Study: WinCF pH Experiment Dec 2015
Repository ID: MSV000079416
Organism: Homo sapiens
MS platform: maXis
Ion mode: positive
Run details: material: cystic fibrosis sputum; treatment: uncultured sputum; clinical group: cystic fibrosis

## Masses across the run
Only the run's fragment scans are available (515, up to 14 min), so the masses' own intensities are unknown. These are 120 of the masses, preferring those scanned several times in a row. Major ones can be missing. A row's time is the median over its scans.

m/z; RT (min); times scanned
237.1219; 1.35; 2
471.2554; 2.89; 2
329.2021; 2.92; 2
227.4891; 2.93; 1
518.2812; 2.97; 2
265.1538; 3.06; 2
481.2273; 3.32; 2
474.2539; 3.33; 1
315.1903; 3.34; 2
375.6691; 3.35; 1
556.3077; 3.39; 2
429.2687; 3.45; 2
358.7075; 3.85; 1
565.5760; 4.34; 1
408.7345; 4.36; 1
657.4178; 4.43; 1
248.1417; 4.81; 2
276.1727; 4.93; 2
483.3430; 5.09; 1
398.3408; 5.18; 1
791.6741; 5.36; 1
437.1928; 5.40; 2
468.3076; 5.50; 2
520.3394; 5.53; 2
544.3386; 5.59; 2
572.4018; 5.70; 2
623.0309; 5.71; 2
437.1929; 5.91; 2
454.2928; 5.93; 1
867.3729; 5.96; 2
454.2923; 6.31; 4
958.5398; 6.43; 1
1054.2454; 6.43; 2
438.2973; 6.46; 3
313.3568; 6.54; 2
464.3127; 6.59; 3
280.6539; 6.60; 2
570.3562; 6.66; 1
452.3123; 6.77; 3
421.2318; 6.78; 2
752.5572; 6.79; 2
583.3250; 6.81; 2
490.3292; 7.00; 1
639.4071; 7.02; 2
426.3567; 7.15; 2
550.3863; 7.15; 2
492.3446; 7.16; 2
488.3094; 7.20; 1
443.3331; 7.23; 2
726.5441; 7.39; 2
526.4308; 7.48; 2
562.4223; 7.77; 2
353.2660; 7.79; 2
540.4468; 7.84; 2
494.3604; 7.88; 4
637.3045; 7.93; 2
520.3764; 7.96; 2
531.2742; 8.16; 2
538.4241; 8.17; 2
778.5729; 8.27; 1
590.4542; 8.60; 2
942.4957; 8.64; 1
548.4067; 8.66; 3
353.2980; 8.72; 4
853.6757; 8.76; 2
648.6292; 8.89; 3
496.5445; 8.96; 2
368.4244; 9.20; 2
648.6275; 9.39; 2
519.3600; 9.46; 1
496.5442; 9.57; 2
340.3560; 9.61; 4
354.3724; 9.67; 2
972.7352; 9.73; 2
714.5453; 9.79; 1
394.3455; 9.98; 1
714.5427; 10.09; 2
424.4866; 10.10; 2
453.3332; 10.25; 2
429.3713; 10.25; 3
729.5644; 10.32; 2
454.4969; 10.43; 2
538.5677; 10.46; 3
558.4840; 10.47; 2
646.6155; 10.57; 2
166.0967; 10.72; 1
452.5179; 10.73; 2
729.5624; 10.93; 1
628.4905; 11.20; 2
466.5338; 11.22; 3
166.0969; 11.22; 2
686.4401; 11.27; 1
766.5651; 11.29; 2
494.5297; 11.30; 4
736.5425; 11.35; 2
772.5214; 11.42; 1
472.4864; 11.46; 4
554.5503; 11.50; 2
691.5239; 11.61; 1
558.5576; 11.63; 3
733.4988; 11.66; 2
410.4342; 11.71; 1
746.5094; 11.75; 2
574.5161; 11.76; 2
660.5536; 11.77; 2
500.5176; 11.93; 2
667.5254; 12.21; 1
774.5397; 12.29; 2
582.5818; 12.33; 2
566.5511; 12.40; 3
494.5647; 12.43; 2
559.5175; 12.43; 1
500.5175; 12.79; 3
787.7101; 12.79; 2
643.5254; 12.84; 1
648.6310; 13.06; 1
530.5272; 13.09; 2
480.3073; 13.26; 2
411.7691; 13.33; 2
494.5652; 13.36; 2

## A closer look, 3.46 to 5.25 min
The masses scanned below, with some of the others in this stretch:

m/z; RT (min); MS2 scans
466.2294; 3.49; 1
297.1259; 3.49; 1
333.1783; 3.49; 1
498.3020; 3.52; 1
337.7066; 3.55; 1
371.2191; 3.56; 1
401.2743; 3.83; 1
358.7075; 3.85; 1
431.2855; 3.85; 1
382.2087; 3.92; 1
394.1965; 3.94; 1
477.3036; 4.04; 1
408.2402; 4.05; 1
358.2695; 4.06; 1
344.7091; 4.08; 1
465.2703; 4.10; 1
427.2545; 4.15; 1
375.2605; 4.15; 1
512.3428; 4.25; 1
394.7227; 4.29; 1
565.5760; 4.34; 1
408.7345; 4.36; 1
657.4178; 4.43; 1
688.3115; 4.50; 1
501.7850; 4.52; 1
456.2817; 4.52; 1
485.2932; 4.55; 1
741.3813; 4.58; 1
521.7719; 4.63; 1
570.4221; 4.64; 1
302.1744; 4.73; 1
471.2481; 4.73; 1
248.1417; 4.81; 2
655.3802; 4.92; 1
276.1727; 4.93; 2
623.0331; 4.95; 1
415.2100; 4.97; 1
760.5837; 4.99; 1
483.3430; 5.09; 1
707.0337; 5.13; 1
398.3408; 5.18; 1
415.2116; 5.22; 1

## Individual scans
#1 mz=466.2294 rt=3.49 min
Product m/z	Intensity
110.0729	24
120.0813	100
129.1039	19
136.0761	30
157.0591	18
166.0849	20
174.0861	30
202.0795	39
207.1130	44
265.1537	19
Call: Small ions: 136.0761 C8H10NO+, 120.0813 C8H10N+. Often a marker: 136.0761 (tyrosine immonium), 120.0813 (phenylalanine immonium); isomers are possible.

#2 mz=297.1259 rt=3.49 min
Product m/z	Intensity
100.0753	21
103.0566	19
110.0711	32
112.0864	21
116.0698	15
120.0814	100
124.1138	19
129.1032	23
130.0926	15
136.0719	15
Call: Small ions: 120.0814 C8H10N+, 116.0698 C5H10NO2+. Often a marker: 120.0814 (phenylalanine immonium); isomers are possible.

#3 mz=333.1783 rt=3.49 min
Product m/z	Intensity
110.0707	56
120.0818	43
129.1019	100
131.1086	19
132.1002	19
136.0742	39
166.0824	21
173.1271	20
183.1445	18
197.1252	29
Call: Unassigned.

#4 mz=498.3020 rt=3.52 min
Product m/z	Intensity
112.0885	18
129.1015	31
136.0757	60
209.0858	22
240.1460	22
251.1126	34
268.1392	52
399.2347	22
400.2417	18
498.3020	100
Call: Ion C22H40N7O6+, likely [M+H]+ of C22H39N7O6; structure open. A better scan would help confirm this. Estimated probability 0.86.
Assigned peaks:
- 129.1015: C6H13N2O+
- 136.0757: C8H10NO+
- 251.1126: C11H15N4O3+
- 268.1392: C11H18N5O3+
- 399.2347: C17H31N6O5+
- 498.3020: precursor
Possible structures for C22H39N7O6 [M+H]+ (probability):
- CC(C)CC(NC(=O)C(CCCNC(=N)N)NC(=O)C1CCC(=O)N1)C(=O)NC(C(=O)O)C(C)C (in silico) (10%)
- CCC(C)C(NC(=O)C(CCCNC(=N)N)NC(=O)C1CCC(=O)N1)C(=O)NC(C(=O)O)C(C)C (in silico) (4%)
- none of these (86%)

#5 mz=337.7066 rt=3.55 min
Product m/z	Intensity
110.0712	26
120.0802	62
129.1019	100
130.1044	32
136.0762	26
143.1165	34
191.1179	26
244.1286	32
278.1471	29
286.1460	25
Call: Small ions: 136.0762 C8H10NO+, 120.0802 C8H10N+. Often a marker: 136.0762 (tyrosine immonium), 120.0802 (phenylalanine immonium); isomers are possible.

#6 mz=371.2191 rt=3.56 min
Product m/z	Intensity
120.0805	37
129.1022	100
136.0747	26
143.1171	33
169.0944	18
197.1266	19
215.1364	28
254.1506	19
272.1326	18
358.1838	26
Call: Small ions: 129.1022 C6H13N2O+, 120.0805 C8H10N+. Often a marker: 120.0805 (phenylalanine immonium); isomers are possible.

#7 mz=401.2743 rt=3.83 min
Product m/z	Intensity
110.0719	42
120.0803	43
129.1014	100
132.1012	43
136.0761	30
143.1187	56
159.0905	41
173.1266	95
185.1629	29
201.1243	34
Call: Small ions: 159.0905 C10H11N2+, 136.0761 C8H10NO+, 120.0803 C8H10N+. Often a marker: 159.0905 (tryptophan immonium), 136.0761 (tyrosine immonium), 120.0803 (phenylalanine immonium); isomers are possible.

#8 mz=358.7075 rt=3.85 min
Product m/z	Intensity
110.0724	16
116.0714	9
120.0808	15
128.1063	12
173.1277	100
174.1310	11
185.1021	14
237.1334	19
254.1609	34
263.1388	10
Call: Small ions: 120.0808 C8H10N+.

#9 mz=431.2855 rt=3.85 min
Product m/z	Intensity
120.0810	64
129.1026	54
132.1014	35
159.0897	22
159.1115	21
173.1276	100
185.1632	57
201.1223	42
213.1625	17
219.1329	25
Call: Small ions: 129.1026 C6H13N2O+, 120.0810 C8H10N+. Often a marker: 120.0810 (phenylalanine immonium); isomers are possible.

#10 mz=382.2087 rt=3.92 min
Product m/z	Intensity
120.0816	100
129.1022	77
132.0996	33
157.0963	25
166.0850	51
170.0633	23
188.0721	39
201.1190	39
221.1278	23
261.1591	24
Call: Small ions: 129.1022 C6H13N2O+.

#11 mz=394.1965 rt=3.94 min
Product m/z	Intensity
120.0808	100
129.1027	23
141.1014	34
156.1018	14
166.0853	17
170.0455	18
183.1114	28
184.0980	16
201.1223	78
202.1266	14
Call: Ion C19H28N3O6+, likely [M+H]+ of C19H27N3O6; structure open. Estimated probability 0.82.
Assigned peaks:
- 120.0808: C8H10N+
- 129.1027: C6H13N2O+
- 141.1014: C7H13N2O+
- 156.1018: C8H14NO2+
- 166.0853: C9H12NO2+
- 183.1114: C9H15N2O2+
- 184.0980: C12H12N2+•
- 201.1223: C9H17N2O3+
Possible structures for C19H27N3O6 [M+H]+ (probability):
- Asp-Leu-Phe, CC(C)CC(NC(=O)C(N)CC(=O)O)C(=O)NC(Cc1ccccc1)C(=O)O (29%)
- Asp-Ile-Phe, CCC(C)C(NC(=O)C(N)CC(=O)O)C(=O)NC(Cc1ccccc1)C(=O)O (5%)
- Glu-Val-Phe, CC(C)C(NC(=O)C(N)CCC(=O)O)C(=O)NC(Cc1ccccc1)C(=O)O (5%)
- Leu-Asp-Phe, CC(C)CC(N)C(=O)NC(CC(=O)O)C(=O)NC(Cc1ccccc1)C(=O)O (4%)
- none of these (57%)

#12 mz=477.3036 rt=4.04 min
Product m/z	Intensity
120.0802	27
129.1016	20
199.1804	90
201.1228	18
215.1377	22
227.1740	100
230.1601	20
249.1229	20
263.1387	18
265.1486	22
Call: Small ions: 120.0802 C8H10N+. Often a marker: 120.0802 (phenylalanine immonium); isomers are possible.

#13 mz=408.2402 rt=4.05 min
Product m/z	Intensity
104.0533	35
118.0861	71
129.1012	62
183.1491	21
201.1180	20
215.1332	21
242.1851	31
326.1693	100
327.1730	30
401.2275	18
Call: Small ions: 118.0861 C5H12NO2+.

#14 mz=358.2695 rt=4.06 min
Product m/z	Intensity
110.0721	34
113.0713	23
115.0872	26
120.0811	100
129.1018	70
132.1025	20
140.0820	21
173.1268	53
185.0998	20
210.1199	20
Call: Small ions: 132.1025 C6H14NO2+, 120.0811 C8H10N+, 115.0872 C5H11N2O+, 113.0713 C5H9N2O+. Often a marker: 120.0811 (phenylalanine immonium); isomers are possible.

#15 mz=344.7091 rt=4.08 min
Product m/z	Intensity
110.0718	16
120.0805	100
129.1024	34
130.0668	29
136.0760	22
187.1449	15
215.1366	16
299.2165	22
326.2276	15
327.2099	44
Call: Small ions: 136.0760 C8H10NO+, 129.1024 C6H13N2O+, 120.0805 C8H10N+. Often a marker: 136.0760 (tyrosine immonium), 120.0805 (phenylalanine immonium); isomers are possible.

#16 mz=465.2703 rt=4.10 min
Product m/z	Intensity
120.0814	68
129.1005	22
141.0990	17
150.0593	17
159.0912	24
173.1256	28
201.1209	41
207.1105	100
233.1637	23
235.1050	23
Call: Small ions: 120.0814 C8H10N+. Often a marker: 120.0814 (phenylalanine immonium); isomers are possible.

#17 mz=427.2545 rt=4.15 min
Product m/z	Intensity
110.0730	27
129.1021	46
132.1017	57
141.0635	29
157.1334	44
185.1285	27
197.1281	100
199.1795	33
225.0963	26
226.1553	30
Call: Small ions: 157.1334 C8H17N2O+.

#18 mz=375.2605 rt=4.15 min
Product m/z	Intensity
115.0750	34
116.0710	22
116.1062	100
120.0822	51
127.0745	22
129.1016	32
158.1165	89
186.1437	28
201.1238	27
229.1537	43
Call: Small ions: 116.0710 C5H10NO2+.

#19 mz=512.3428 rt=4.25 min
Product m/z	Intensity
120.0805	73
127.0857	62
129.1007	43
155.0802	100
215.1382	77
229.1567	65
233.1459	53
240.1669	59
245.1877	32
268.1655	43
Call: Small ions: 120.0805 C8H10N+. Often a marker: 120.0805 (phenylalanine immonium); isomers are possible.

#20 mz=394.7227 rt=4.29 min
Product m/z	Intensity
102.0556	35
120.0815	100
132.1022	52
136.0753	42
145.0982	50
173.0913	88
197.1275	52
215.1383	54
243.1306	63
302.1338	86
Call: Small ions: 132.1022 C6H14NO2+, 120.0815 C8H10N+, 102.0556 C4H8NO2+. Often a marker: 120.0815 (phenylalanine immonium); isomers are possible.

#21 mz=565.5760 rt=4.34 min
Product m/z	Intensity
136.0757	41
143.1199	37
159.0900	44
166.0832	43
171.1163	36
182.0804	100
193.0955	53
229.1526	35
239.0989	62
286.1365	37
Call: Small ions: 171.1163 C13H15+, 136.0757 C8H10NO+. Often a marker: 136.0757 (tyrosine immonium); isomers are possible.

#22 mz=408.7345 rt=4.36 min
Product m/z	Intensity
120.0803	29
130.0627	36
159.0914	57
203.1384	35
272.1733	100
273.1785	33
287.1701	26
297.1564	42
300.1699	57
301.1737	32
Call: Small ions: 120.0803 C8H10N+. Often a marker: 120.0803 (phenylalanine immonium); isomers are possible.

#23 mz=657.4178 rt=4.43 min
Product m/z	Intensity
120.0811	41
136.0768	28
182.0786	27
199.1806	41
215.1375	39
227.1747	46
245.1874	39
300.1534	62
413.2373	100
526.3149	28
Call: Ion C31H57N6O9+, likely [M+H]+ of C31H56N6O9; structure open. Estimated probability 0.85.
Assigned peaks:
- 120.0811: C8H10N+
- 199.1806: C11H23N2O+
- 215.1375: C10H19N2O3+
- 227.1747: C12H23N2O2+
- 300.1534: C13H22N3O5+
- 413.2373: C19H33N4O6+

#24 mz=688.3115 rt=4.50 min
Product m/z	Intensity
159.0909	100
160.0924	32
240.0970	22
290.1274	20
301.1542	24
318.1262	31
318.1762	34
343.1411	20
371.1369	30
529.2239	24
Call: Small ions: 159.0909 C10H11N2+. Often a marker: 159.0909 (tryptophan immonium); isomers are possible.

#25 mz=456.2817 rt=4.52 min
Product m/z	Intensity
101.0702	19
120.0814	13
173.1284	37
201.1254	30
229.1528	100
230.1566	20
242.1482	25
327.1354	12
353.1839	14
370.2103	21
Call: Small ions: 120.0814 C8H10N+, 101.0702 C4H9N2O+.

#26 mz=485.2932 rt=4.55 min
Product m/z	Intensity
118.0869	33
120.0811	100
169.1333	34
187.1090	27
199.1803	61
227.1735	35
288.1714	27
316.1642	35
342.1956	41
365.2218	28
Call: Small ions: 120.0811 C8H10N+, 118.0869 C5H12NO2+. Often a marker: 120.0811 (phenylalanine immonium); isomers are possible.

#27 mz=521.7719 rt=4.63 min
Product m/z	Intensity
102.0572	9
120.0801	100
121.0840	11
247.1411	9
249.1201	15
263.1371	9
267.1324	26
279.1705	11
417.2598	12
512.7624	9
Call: Small ions: 120.0801 C8H10N+. Often a marker: 120.0801 (phenylalanine immonium); isomers are possible.

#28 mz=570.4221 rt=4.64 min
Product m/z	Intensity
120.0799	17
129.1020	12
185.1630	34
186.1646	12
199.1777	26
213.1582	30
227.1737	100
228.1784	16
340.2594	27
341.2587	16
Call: Ion C29H56N5O6+, likely [M+H]+ of C29H55N5O6; structure open. A better scan would help confirm this. Estimated probability 0.82.
Assigned peaks:
- 120.0799: C8H10N+
- 129.1020: C6H13N2O+
- 213.1582: C11H21N2O2+
- 227.1737: C12H23N2O2+
- 340.2594: C18H34N3O3+

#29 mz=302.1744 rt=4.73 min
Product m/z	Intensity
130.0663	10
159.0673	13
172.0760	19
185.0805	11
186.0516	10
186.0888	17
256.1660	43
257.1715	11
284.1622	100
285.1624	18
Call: Ion C18H24NO3+, likely [M+H]+ of C18H23NO3; structure open. Estimated probability 0.79.
Assigned peaks:
- 159.0673: C10H9NO+•
- 172.0760: C11H10NO+
- 284.1622: C18H22NO2+

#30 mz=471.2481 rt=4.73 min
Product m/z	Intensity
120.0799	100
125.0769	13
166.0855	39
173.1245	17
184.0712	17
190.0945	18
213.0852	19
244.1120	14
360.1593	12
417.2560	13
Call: Small ions: 120.0799 C8H10N+. Often a marker: 120.0799 (phenylalanine immonium); isomers are possible.

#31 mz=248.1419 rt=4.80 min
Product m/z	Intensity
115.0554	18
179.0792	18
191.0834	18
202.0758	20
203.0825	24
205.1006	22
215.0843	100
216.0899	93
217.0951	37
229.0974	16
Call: Composition C18H18N+; not identified further. Some main peaks are unassigned, so the spectrum may be mixed.

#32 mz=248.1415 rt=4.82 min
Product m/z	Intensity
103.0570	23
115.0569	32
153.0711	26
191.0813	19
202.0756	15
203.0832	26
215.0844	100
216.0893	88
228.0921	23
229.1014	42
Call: Best ion formula, uncertain: C18H18N+. Some main peaks are unassigned, so the spectrum may be mixed.

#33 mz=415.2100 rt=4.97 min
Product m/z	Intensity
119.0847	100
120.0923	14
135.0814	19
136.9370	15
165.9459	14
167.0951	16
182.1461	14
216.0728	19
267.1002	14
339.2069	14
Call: Small ions: 119.0847 C9H11+.

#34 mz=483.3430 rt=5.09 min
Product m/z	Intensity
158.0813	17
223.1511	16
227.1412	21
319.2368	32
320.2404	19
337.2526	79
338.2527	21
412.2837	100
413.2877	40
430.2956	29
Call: Likely glycocholic acid, CC(CCC(=O)NCC(=O)O)C1CCC2C3C(O)CC4CC(O)CCC4(C)C3CC(O)C12C or a close isomer (C26H43NO6, [M+NH4]+). A better scan would help confirm this. Estimated probability 0.78.
Assigned peaks:
- 158.0813: C7H12NO3+
- 227.1412: C16H19O+
- 319.2368: C19H31N2O2+
- 320.2404: C16H34NO5+
- 337.2526: C24H33O+
- 338.2527: C16H36NO6+
- 412.2837: C26H38NO3+
- 430.2956: C26H40NO4+
Possible structures for C26H43NO6 [M+NH4]+ (probability):
- glycocholic acid, CC(CCC(=O)NCC(=O)O)C1CCC2C3C(O)CC4CC(O)CCC4(C)C3CC(O)C12C (18%)
- CC(CCC(=O)NCC(=O)O)C1CCC2C3CC(O)C4CC(O)CCC4(C)C3CC(O)C12C (12%)
- CC(CCC(=O)NCC(=O)O)C1CCC2C3CC(O)C4C(O)CCCC4(C)C3CC(O)C12C (7%)
- CC(CCC(=O)O)C1CCC2C3C(O)CC4CC(OC(=O)CN)CCC4(C)C3CC(O)C12C (4%)
- CC(CCC(=O)NCOC=O)C1CCC2C3C(O)CC4CC(O)CCC4(C)C3CC(O)C12C (3%)
- none of these (56%)

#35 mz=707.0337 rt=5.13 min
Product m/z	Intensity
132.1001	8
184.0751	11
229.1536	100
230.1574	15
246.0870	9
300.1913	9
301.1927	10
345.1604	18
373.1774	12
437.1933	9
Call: No annotation.

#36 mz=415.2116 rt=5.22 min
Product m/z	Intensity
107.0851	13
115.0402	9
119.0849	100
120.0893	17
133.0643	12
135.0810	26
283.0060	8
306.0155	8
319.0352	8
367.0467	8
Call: Best ion formula, uncertain: C24H31O6+. Estimated probability 0.60.
Assigned peaks:
- 107.0851: C8H11+
- 119.0849: C9H11+
- 133.0643: C9H9O+
- 135.0810: C9H11O+

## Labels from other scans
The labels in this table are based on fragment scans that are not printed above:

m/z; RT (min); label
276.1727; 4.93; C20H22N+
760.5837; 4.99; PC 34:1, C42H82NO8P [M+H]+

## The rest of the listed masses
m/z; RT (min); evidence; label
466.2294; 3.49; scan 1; not assigned
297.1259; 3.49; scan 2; not assigned
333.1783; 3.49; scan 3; not assigned
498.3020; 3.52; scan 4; probably C22H39N7O6 [M+H]+
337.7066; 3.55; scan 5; not assigned
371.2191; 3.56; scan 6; not assigned
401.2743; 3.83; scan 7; not assigned
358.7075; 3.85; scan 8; not assigned
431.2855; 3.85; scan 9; not assigned
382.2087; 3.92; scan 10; not assigned
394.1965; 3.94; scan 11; probably C19H27N3O6 [M+H]+
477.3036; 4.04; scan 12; not assigned
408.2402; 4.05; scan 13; not assigned
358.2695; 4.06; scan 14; not assigned
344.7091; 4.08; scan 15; not assigned
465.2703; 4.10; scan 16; not assigned
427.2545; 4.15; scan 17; not assigned
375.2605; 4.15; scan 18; not assigned
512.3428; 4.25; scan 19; not assigned
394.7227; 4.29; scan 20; not assigned
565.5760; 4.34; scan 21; not assigned
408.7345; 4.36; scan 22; not assigned
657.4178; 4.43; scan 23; probably C31H56N6O9 [M+H]+
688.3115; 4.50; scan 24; not assigned
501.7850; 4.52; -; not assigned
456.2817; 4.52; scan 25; not assigned
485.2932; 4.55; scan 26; not assigned
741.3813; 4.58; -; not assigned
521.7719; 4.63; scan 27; not assigned
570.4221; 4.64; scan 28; probably C29H55N5O6 [M+H]+
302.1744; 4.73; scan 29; probably C18H23NO3 [M+H]+
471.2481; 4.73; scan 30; not assigned
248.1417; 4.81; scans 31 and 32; probably C18H18N+ (the spectrum may be mixed)
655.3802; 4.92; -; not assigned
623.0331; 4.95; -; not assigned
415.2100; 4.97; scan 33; not assigned
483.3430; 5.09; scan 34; likely glycocholic acid or an isomer, C26H43NO6 [M+NH4]+
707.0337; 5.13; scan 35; not assigned
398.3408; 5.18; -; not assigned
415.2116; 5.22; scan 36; tentatively C24H31O6+